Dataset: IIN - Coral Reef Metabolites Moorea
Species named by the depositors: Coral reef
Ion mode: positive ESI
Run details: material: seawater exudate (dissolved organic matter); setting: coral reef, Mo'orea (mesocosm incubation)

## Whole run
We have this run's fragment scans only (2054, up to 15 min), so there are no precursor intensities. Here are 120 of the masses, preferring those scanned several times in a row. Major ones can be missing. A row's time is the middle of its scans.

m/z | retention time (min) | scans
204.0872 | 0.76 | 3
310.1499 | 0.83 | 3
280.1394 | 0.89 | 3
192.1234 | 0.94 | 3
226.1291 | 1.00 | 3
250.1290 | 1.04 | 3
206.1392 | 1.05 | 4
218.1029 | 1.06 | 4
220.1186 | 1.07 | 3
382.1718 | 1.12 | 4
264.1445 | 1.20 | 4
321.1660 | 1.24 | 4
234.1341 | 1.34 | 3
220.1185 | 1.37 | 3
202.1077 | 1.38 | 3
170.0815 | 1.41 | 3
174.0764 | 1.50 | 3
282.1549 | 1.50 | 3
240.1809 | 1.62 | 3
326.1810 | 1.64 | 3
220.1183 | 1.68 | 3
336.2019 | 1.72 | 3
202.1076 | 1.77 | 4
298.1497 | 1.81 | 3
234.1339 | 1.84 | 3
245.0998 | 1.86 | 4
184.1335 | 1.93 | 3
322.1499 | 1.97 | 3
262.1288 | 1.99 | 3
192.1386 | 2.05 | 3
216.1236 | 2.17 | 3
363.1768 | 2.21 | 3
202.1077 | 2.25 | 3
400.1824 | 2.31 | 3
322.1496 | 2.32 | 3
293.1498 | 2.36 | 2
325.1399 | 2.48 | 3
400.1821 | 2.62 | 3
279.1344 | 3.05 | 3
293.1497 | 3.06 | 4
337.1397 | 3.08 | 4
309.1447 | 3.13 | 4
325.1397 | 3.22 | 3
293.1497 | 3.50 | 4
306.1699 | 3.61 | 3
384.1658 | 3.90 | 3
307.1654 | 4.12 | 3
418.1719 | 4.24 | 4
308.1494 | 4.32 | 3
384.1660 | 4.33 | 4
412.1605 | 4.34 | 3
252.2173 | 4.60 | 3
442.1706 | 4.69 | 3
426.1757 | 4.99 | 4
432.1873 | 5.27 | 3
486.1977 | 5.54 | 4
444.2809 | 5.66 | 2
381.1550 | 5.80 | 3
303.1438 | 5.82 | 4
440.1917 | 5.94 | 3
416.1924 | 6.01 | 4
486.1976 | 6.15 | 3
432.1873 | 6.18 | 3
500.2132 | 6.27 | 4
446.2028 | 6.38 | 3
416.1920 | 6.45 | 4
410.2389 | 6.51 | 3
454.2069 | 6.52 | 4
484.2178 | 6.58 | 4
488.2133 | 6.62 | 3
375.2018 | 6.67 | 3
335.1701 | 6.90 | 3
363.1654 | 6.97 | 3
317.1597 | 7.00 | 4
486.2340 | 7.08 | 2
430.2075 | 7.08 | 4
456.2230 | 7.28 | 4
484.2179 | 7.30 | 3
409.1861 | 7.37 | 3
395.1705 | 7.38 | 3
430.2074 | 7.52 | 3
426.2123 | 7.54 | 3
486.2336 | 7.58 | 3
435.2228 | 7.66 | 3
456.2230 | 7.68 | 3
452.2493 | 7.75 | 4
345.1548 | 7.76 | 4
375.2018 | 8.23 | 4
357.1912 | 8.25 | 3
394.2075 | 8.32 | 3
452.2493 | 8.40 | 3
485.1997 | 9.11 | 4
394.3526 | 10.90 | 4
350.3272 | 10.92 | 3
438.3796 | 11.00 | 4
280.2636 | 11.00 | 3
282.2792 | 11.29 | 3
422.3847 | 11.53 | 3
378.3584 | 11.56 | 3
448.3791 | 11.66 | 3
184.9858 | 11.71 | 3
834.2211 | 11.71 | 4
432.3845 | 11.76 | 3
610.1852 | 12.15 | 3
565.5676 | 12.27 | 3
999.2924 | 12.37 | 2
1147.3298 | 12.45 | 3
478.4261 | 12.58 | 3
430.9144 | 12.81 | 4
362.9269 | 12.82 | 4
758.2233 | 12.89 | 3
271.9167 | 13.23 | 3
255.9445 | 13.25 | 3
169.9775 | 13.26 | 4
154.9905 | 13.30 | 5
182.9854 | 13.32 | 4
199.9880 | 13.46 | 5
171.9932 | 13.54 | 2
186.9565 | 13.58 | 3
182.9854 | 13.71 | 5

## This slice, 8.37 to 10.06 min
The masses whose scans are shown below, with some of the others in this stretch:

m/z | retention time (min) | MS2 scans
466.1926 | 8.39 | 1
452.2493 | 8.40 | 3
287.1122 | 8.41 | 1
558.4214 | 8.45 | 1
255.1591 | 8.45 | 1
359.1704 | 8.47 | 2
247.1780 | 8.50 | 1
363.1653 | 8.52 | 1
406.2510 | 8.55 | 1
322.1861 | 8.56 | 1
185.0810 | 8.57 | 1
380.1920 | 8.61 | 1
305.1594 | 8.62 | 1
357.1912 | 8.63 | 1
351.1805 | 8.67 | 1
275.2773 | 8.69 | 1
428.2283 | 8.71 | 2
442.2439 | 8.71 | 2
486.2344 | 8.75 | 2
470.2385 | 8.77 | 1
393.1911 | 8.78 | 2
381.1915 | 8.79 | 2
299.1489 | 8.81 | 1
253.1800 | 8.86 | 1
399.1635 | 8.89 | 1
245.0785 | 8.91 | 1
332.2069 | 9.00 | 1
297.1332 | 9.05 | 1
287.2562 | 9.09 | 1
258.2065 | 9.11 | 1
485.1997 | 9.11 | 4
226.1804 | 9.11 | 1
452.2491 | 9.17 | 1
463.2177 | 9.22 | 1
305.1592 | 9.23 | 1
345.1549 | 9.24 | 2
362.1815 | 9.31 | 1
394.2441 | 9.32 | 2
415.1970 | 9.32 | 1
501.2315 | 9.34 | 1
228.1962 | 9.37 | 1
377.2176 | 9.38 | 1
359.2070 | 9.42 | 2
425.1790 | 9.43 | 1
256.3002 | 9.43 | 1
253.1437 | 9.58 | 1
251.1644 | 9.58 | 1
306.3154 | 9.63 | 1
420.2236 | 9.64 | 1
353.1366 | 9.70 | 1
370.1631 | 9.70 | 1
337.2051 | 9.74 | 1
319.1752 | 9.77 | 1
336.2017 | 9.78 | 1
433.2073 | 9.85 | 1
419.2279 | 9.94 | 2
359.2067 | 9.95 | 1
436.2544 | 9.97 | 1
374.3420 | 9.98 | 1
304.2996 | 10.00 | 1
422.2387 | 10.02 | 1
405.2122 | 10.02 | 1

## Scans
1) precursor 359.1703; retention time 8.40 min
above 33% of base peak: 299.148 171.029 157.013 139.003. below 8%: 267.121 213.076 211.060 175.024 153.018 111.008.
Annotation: C17H27O8+; most likely C17H26O8 as [M+H]+. No structure assigned. Estimated probability 0.77.
Peak assignments: 299.148 = C15H23O6+ (loss of C2H4O2); 213.076 = C10H13O5+ (loss of C7H14O3); 211.060 = C10H11O5+ (loss of C7H16O3); 175.024 = C6H7O6+ (loss of C11H20O2); 171.029 = C7H7O5+ (loss of C10H20O3); 157.013 = C6H5O5+; 153.018 = C7H5O4+; 111.008 = C5H3O3+

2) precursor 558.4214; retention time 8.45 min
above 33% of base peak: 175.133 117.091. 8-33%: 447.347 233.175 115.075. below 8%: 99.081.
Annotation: Tentatively PPG (9), CC(O)COC(C)COC(C)COC(C)COC(C)COC(C)COC(C)COC(C)COC(C)CO (C27H56O10, [M+NH4]+). Estimated probability 0.66. Class: Organooxygen compounds.
Peak assignments: 233.175 = C12H25O4+; 175.133 = C9H19O3+; 117.091 = C6H13O2+; 115.075 = C6H11O2+; 99.081 = C6H11O+
Ranked candidates for C27H56O10 [M+NH4]+: 66% PPG (9), CC(O)COC(C)COC(C)COC(C)COC(C)COC(C)COC(C)COC(C)COC(C)CO; 34% other

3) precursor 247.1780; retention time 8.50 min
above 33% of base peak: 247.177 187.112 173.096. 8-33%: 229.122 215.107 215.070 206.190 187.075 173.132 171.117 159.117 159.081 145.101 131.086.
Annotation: Composition C13H24N2NaO+; not identified further. This ion alone may not settle the call.

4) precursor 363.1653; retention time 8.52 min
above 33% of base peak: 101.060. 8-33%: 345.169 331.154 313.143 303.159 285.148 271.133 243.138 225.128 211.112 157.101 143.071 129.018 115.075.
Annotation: Tentative composition C16H27O9+. Estimated probability 0.65.
Peak assignments: 211.112 = C15H15O+; 157.101 = C12H13+; 143.071 = C7H11O3+; 129.018 = C5H5O4+; 115.075 = C6H11O2+; 101.060 = C5H9O2+

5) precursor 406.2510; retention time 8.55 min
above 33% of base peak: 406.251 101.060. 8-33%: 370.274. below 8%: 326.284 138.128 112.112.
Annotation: Neutral losses: HCl to 370.274. Low-mass fragments fit 112.112 C7H14N+, 101.060 C5H9O2+. Ranked ion formulas (unconfirmed): C24H37ClNO2+ 0.29.

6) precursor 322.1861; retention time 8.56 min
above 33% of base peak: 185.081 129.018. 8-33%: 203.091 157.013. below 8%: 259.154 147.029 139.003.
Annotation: [M+NH4]+ of C14H24O7; a weak lead is 1,3-Dibutyl citrate, CCCCOC(=O)CC(O)(CC(=O)OCCCC)C(=O)O or something close to it. Estimated probability 0.51. Class: Carboxylic acids and derivatives.
Peak assignments: 259.154 = C13H23O5+ (loss of CH5NO2); 203.091 = C9H15O5+ (loss of C5H13NO2); 157.013 = C6H5O5+; 147.029 = C5H7O5+ (loss of C9H21NO2); 129.018 = C5H5O4+
Ranked candidates for C14H24O7 [M+NH4]+: 28% 1,3-Dibutyl citrate, CCCCOC(=O)CC(O)(CC(=O)OCCCC)C(=O)O; 9% 5-butoxy-3-butoxycarbonyl-3-hydroxy-5-oxopentanoic acid, CCCCOC(=O)CC(O)(CC(=O)O)C(=O)OCCCC; 63% other

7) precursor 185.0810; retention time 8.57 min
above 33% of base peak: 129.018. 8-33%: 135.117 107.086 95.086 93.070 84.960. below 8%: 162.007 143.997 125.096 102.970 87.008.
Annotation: C9H13O4+; most likely C9H12O4 as [M+H]+. No structure assigned. Estimated probability 0.86.
Peak assignments: 129.018 = C5H5O4+ (loss of C4H8); 107.086 = C8H11+ (loss of CH2O4); 95.086 = C7H11+ (loss of C2H2O4); 93.070 = C7H9+ (loss of C2H4O4); 87.008 = C3H3O3+ (loss of C6H10O)

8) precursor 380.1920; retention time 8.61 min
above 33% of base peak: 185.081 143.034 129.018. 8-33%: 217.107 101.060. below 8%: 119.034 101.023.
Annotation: C16H30NO9+; most likely C16H26O9 as [M+NH4]+. No structure assigned. Estimated probability 1.00. Class: Carboxylic acids and derivatives.
Peak assignments: 217.107 = C10H17O5+ (loss of C6H13NO4); 185.081 = C9H13O4+ (loss of C7H17NO5); 143.034 = C6H7O4+; 129.018 = C5H5O4+; 119.034 = C4H7O4+; 101.060 = C5H9O2+; 101.023 = C4H5O3+

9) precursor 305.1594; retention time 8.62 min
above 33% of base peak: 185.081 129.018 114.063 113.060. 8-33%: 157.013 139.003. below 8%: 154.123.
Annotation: Appears at about the same time as scan 6, and the two masses fit one molecule, C14H24O7, as [M+NH4]+ there and [M+H]+ here. So this ion is probably C14H25O7+.
Peak assignments: 185.081 = C9H13O4+ (loss of C5H12O3); 157.013 = C6H5O5+; 129.018 = C5H5O4+ (loss of C9H20O3); 113.060 = C6H9O2+ (loss of C8H16O5)
Ranked candidates for C14H24O7 [M+H]+: 18% 5-butoxy-3-butoxycarbonyl-3-hydroxy-5-oxopentanoic acid, CCCCOC(=O)CC(O)(CC(=O)O)C(=O)OCCCC; 10% 1,3-Dibutyl citrate, CCCCOC(=O)CC(O)(CC(=O)OCCCC)C(=O)O; 8% CCCCOC(=O)CC(O)(CC(=O)OCC)C(=O)OCC; 64% other

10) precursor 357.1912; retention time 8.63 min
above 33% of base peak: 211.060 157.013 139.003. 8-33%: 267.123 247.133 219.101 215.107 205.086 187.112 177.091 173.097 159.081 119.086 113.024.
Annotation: C18H29O7+; most likely C18H28O7 as [M+H]+. No structure assigned. Estimated probability 0.80.
Peak assignments: 267.123 = C14H19O5+ (loss of C4H10O2); 247.133 = C15H19O3+; 211.060 = C10H11O5+ (loss of C8H18O2); 187.112 = C13H15O+; 177.091 = C11H13O2+ (loss of C7H16O5); 173.097 = C12H13O+; 159.081 = C11H11O+; 157.013 = C6H5O5+; 119.086 = C9H11+; 113.024 = C5H5O3+

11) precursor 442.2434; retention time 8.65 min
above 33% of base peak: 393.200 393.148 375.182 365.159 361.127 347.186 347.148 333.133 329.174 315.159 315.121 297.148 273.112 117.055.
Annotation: C22H36NO8+; most likely C22H32O8 as [M+NH4]+. No structure assigned.

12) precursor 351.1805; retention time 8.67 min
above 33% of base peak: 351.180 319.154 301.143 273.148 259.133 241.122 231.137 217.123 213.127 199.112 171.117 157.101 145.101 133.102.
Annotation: Composition C19H27O6+; not identified further. Estimated probability 1.00.
Peak assignments: 351.180 = precursor; 319.154 = C18H23O5+ (loss of CH4O); 301.143 = C18H21O4+; 273.148 = C17H21O3+ (loss of C2H6O3); 259.133 = C16H19O3+ (loss of C3H8O3); 241.122 = C16H17O2+; 231.137 = C15H19O2+ (loss of C4H8O4); 217.123 = C14H17O2+ (loss of C5H10O4); 213.127 = C15H17O+ (loss of C4H10O5); 199.112 = C14H15O+ (loss of C5H12O5); 171.117 = C13H15+ (loss of C6H12O6); 157.101 = C12H13+ (loss of C7H14O6); 145.101 = C11H13+; 133.102 = C10H13+

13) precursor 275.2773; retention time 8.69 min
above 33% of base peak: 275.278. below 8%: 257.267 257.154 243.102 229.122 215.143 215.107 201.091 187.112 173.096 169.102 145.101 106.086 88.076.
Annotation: Neutral losses: H2O to 257.267.

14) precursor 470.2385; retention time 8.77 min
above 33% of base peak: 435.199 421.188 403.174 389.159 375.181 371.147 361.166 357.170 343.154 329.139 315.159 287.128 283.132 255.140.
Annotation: C23H36NO9+; most likely C23H32O9 as [M+NH4]+. No structure assigned.

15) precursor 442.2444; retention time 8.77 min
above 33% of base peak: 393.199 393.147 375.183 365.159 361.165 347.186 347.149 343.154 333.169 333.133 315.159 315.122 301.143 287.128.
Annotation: C22H36NO8+; most likely C22H32O8 as [M+NH4]+. No structure assigned.

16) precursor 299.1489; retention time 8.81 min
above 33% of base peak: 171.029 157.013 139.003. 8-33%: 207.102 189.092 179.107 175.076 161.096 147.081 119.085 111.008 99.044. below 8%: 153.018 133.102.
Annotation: Likely calcium adduct ion: CaC9H27N2O6+. Estimated probability 0.50.

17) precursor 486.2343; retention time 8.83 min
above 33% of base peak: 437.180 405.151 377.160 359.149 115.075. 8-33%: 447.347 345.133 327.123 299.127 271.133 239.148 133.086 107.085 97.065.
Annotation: C23H36NO10+; most likely C23H32O10 as [M+NH4]+. No structure assigned. Estimated probability 0.94.
Peak assignments: 437.180 = C22H29O9+; 377.160 = C20H25O7+; 359.149 = C20H23O6+; 239.148 = C10H23O6+; 133.086 = C6H13O3+; 115.075 = C6H11O2+; 107.085 = C8H11+; 97.065 = C6H9O+

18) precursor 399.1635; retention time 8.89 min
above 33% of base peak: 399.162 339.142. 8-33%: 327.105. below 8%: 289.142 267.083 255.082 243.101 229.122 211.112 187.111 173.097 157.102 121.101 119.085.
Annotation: Tentative composition C17H28NaO9+. This ion alone may not settle the call. Estimated probability 0.59.
Peak assignments: 399.162 = precursor; 339.142 = C15H24NaO7+ (loss of C2H4O2); 327.105 = C13H20NaO8+ (loss of C4H8O); 289.142 = C15H22NaO4+ (loss of C2H6O5); 267.083 = C11H16NaO6+ (loss of C6H12O3); 229.122 = C15H17O2+; 211.112 = C15H15O+; 187.111 = C13H15O+; 173.097 = C12H13O+; 157.102 = C12H13+; 121.101 = C9H13+; 119.085 = C9H11+

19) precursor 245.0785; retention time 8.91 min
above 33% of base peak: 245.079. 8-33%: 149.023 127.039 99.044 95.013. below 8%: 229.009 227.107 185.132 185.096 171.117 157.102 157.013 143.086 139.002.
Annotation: [M+Na]+ of C12H14O4; a weak lead is Diethyl phthalate, CCOC(=O)c1ccccc1C(=O)OCC or something close to it. Estimated probability 0.63.
Peak assignments: 245.079 = precursor; 149.023 = C8H5O3+ (loss of C4H9NaO); 143.086 = C11H11+ (loss of CH3NaO4); 127.039 = C6H7O3+ (loss of C6H7NaO); 99.044 = C5H7O2+ (loss of C7H7NaO2); 95.013 = C5H3O2+ (loss of C7H11NaO2)
Ranked candidates for C12H14O4 [M+Na]+: 13% Diethyl phthalate, CCOC(=O)c1ccccc1C(=O)OCC; 87% other

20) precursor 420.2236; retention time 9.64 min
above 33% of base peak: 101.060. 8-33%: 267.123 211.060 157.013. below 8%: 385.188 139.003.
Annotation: Low-mass fragments fit 157.013 C6H5O5+, 101.060 C5H9O2+.

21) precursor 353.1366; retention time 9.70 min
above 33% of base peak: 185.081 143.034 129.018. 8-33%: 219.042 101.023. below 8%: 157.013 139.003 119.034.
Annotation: Ranked ion formulas (unconfirmed): C14H26O8P+ 0.57; C19H22NaO5+ 0.24. If right, neutral C14H25O8P, [M+H]+. Under C14H26O8P+: assigned ions: 219.042 C8H12O5P+, 185.081 C9H13O4+, 157.013 C6H5O5+, 143.034 C6H7O4+, 129.018 C5H5O4+, 119.034 C4H7O4+, 101.023 C4H5O3+.

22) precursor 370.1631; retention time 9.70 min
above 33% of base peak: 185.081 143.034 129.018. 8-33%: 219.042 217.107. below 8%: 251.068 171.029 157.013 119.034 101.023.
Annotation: Low-mass fragments fit 143.034 C6H7O4+, 129.018 C5H5O4+, 101.023 C4H5O3+. Ranked ion formulas (unconfirmed): C19H25NNaO5+ 0.26.

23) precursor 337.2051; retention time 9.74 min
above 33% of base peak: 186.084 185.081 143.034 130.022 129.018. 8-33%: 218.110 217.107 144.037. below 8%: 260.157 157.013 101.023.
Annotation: Composition C15H30NO7+; not identified further. What was isolated is the M+1 isotope of that ion.

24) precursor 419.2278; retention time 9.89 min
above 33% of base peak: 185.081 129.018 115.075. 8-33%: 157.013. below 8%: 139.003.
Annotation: [M+H]+ of C20H34O9; a weak lead is CCCCOC(=O)COC(=O)CC(O)(CC(=O)OCCCC)C(=O)OCCCC or something close to it. Estimated probability 0.51. Class: Carboxylic acids and derivatives.
Peak assignments: 185.081 = C9H13O4+; 157.013 = C6H5O5+; 129.018 = C5H5O4+; 115.075 = C6H11O2+

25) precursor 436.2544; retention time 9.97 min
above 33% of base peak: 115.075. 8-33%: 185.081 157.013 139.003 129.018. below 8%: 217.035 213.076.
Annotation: Comes out with scan 24, and together they fit one molecule, C20H34O9, as [M+H]+ there and [M+NH4]+ here. [M+NH4]+ of C20H34O9; a weak lead is CCCCOC(=O)COC(=O)CC(O)(CC(=O)OCCCC)C(=O)OCCCC or something close to it. Estimated probability 0.52. Class: Carboxylic acids and derivatives.
Peak assignments: 217.035 = C8H9O7+; 213.076 = C10H13O5+; 185.081 = C9H13O4+; 157.013 = C6H5O5+; 129.018 = C5H5O4+; 115.075 = C6H11O2+

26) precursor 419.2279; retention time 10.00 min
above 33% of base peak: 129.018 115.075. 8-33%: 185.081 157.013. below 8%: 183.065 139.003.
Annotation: [M+H]+ of C20H34O9; a weak lead is CCCCOC(=O)COC(=O)CC(O)(CC(=O)OCCCC)C(=O)OCCCC or something close to it. Estimated probability 0.51. Class: Carboxylic acids and derivatives.
Peak assignments: 185.081 = C9H13O4+; 183.065 = C9H11O4+; 157.013 = C6H5O5+; 129.018 = C5H5O4+; 115.075 = C6H11O2+

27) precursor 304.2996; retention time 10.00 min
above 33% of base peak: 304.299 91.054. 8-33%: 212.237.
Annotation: [M]+ of C21H38N: Benzododecinium, CCCCCCCCCCCC[N+](C)(C)Cc1ccccc1, or an isomer much like it. Estimated probability 0.97. Class: Benzene and substituted derivatives.
Peak assignments: 304.299 = precursor; 212.237 = C14H30N+ (loss of C7H8); 91.054 = C7H7+

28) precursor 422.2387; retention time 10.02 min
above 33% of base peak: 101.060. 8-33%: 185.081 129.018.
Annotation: C19H36NO9+; most likely C19H32O9 as [M+NH4]+. No structure assigned. Estimated probability 0.78. Class: Carboxylic acids and derivatives.
Peak assignments: 185.081 = C9H13O4+; 129.018 = C5H5O4+; 101.060 = C5H9O2+

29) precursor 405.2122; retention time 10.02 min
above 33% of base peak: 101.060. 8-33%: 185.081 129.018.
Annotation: Appears at about the same time as scan 28, and the two masses fit one molecule, C19H32O9, as [M+NH4]+ there and [M+H]+ here. The ion is then C19H33O9+.
Peak assignments: 185.081 = C9H13O4+; 129.018 = C5H5O4+; 101.060 = C5H9O2+

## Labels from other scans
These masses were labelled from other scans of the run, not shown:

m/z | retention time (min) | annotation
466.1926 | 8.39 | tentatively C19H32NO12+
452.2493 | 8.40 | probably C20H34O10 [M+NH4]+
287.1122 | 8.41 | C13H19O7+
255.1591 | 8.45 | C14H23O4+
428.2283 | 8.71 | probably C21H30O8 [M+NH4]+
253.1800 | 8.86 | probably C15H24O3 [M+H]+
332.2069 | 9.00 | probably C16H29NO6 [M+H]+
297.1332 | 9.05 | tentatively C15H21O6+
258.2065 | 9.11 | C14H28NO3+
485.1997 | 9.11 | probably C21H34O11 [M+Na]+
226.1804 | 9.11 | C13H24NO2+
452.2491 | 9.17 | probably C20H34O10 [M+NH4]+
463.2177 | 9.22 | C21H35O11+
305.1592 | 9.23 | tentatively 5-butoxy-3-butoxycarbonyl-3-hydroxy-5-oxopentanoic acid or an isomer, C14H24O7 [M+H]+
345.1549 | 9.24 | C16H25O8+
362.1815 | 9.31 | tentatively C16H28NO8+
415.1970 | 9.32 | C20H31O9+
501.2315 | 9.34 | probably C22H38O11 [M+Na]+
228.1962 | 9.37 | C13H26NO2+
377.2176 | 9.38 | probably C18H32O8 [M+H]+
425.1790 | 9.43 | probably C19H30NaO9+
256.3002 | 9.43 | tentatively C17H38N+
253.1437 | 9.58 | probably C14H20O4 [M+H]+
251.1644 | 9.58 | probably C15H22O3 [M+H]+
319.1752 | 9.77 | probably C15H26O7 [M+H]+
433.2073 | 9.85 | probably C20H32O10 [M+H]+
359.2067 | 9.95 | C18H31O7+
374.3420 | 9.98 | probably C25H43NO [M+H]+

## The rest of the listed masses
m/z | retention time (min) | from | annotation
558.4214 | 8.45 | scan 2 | tentatively PPG (9), C27H56O10 [M+NH4]+, usually a lab contaminant
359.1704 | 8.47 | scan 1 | probably C17H26O8 [M+H]+
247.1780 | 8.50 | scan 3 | probably C13H24N2NaO+
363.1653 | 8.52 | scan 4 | tentatively C16H27O9+
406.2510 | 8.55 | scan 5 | not assigned
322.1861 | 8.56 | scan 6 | tentatively 1,3-Dibutyl citrate or an isomer, C14H24O7 [M+NH4]+, usually a lab contaminant
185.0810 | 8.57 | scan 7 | probably C9H12O4 [M+H]+
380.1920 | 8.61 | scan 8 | probably C16H26O9 [M+NH4]+
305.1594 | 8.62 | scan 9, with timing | probably [M+H]+ of the molecule that gives 322.1861 (tentatively 1,3-Dibutyl citrate or an isomer), usually a lab contaminant
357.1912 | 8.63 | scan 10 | probably C18H28O7 [M+H]+
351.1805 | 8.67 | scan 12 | C19H27O6+
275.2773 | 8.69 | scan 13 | not assigned
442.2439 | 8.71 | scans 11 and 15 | probably C22H32O8 [M+NH4]+
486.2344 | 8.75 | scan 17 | probably C23H32O10 [M+NH4]+
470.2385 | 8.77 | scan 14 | probably C23H32O9 [M+NH4]+
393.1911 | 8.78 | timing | probably [M+H-H2O]+ of the molecule that gives 428.2283 (C21H30O8)
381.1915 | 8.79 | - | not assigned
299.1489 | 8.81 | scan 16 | probably a calcium adduct ion
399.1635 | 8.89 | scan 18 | tentatively C17H28NaO9+
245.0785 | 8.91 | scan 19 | tentatively Diethyl phthalate or an isomer, C12H14O4 [M+Na]+, usually a lab contaminant
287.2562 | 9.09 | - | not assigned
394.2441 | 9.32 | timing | probably [M+NH4]+ of the molecule that gives 377.2176 (C18H32O8)
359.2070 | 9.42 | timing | probably [M+H-H2O]+ of the molecule that gives 377.2176 (C18H32O8)
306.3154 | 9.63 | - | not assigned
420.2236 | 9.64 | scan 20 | not assigned
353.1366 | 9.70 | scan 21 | not assigned
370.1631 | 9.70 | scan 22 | not assigned
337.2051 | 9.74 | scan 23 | perhaps an isotope peak of C15H30NO7+
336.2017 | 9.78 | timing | probably [M+NH4]+ of the molecule that gives 319.1752 (C15H26O7)
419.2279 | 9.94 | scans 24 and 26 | tentatively CCCCOC(=O)COC(=O)CC(O)(CC(=O)OCCCC)C(=O)OCCCC or an isomer, C20H34O9 [M+H]+, usually a lab contaminant
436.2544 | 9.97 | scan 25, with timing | probably [M+NH4]+ of the molecule that gives 419.2279 (C20H34O9), usually a lab contaminant
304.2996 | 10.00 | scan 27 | Benzododecinium or an isomer, C21H38N [M]+, usually a lab contaminant
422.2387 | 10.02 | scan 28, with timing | probably [M+NH4]+ of the molecule that gives 405.2122 (C19H32O9)
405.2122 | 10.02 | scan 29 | probably C19H32O9 [M+H]+

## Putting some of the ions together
- At 8.56 min, 2 masses probably come from one molecule, tentatively 1,3-Dibutyl citrate or an isomer (C14H24O7), usually a lab contaminant: 322.1861 [M+NH4]+ and 305.1594 [M+H]+.
- At 8.71 min, 2 masses probably come from one molecule, C21H30O8: 428.2283 [M+NH4]+ and 393.1911 [M+H-H2O]+.
- At 9.38 min, 3 masses probably come from one molecule, C18H32O8: 377.2176 [M+H]+, 394.2441 [M+NH4]+ and 359.2070 [M+H-H2O]+.
- At 9.77 min, 2 masses probably come from one molecule, C15H26O7: 319.1752 [M+H]+ and 336.2017 [M+NH4]+.
- At 9.94 min, 2 masses probably come from one molecule, tentatively CCCCOC(=O)COC(=O)CC(O)(CC(=O)OCCCC)C(=O)OCCCC or an isomer (C20H34O9), usually a lab contaminant: 419.2279 [M+H]+ and 436.2544 [M+NH4]+.
- At 10.02 min, 2 masses probably come from one molecule, C19H32O9: 405.2122 [M+H]+ and 422.2387 [M+NH4]+.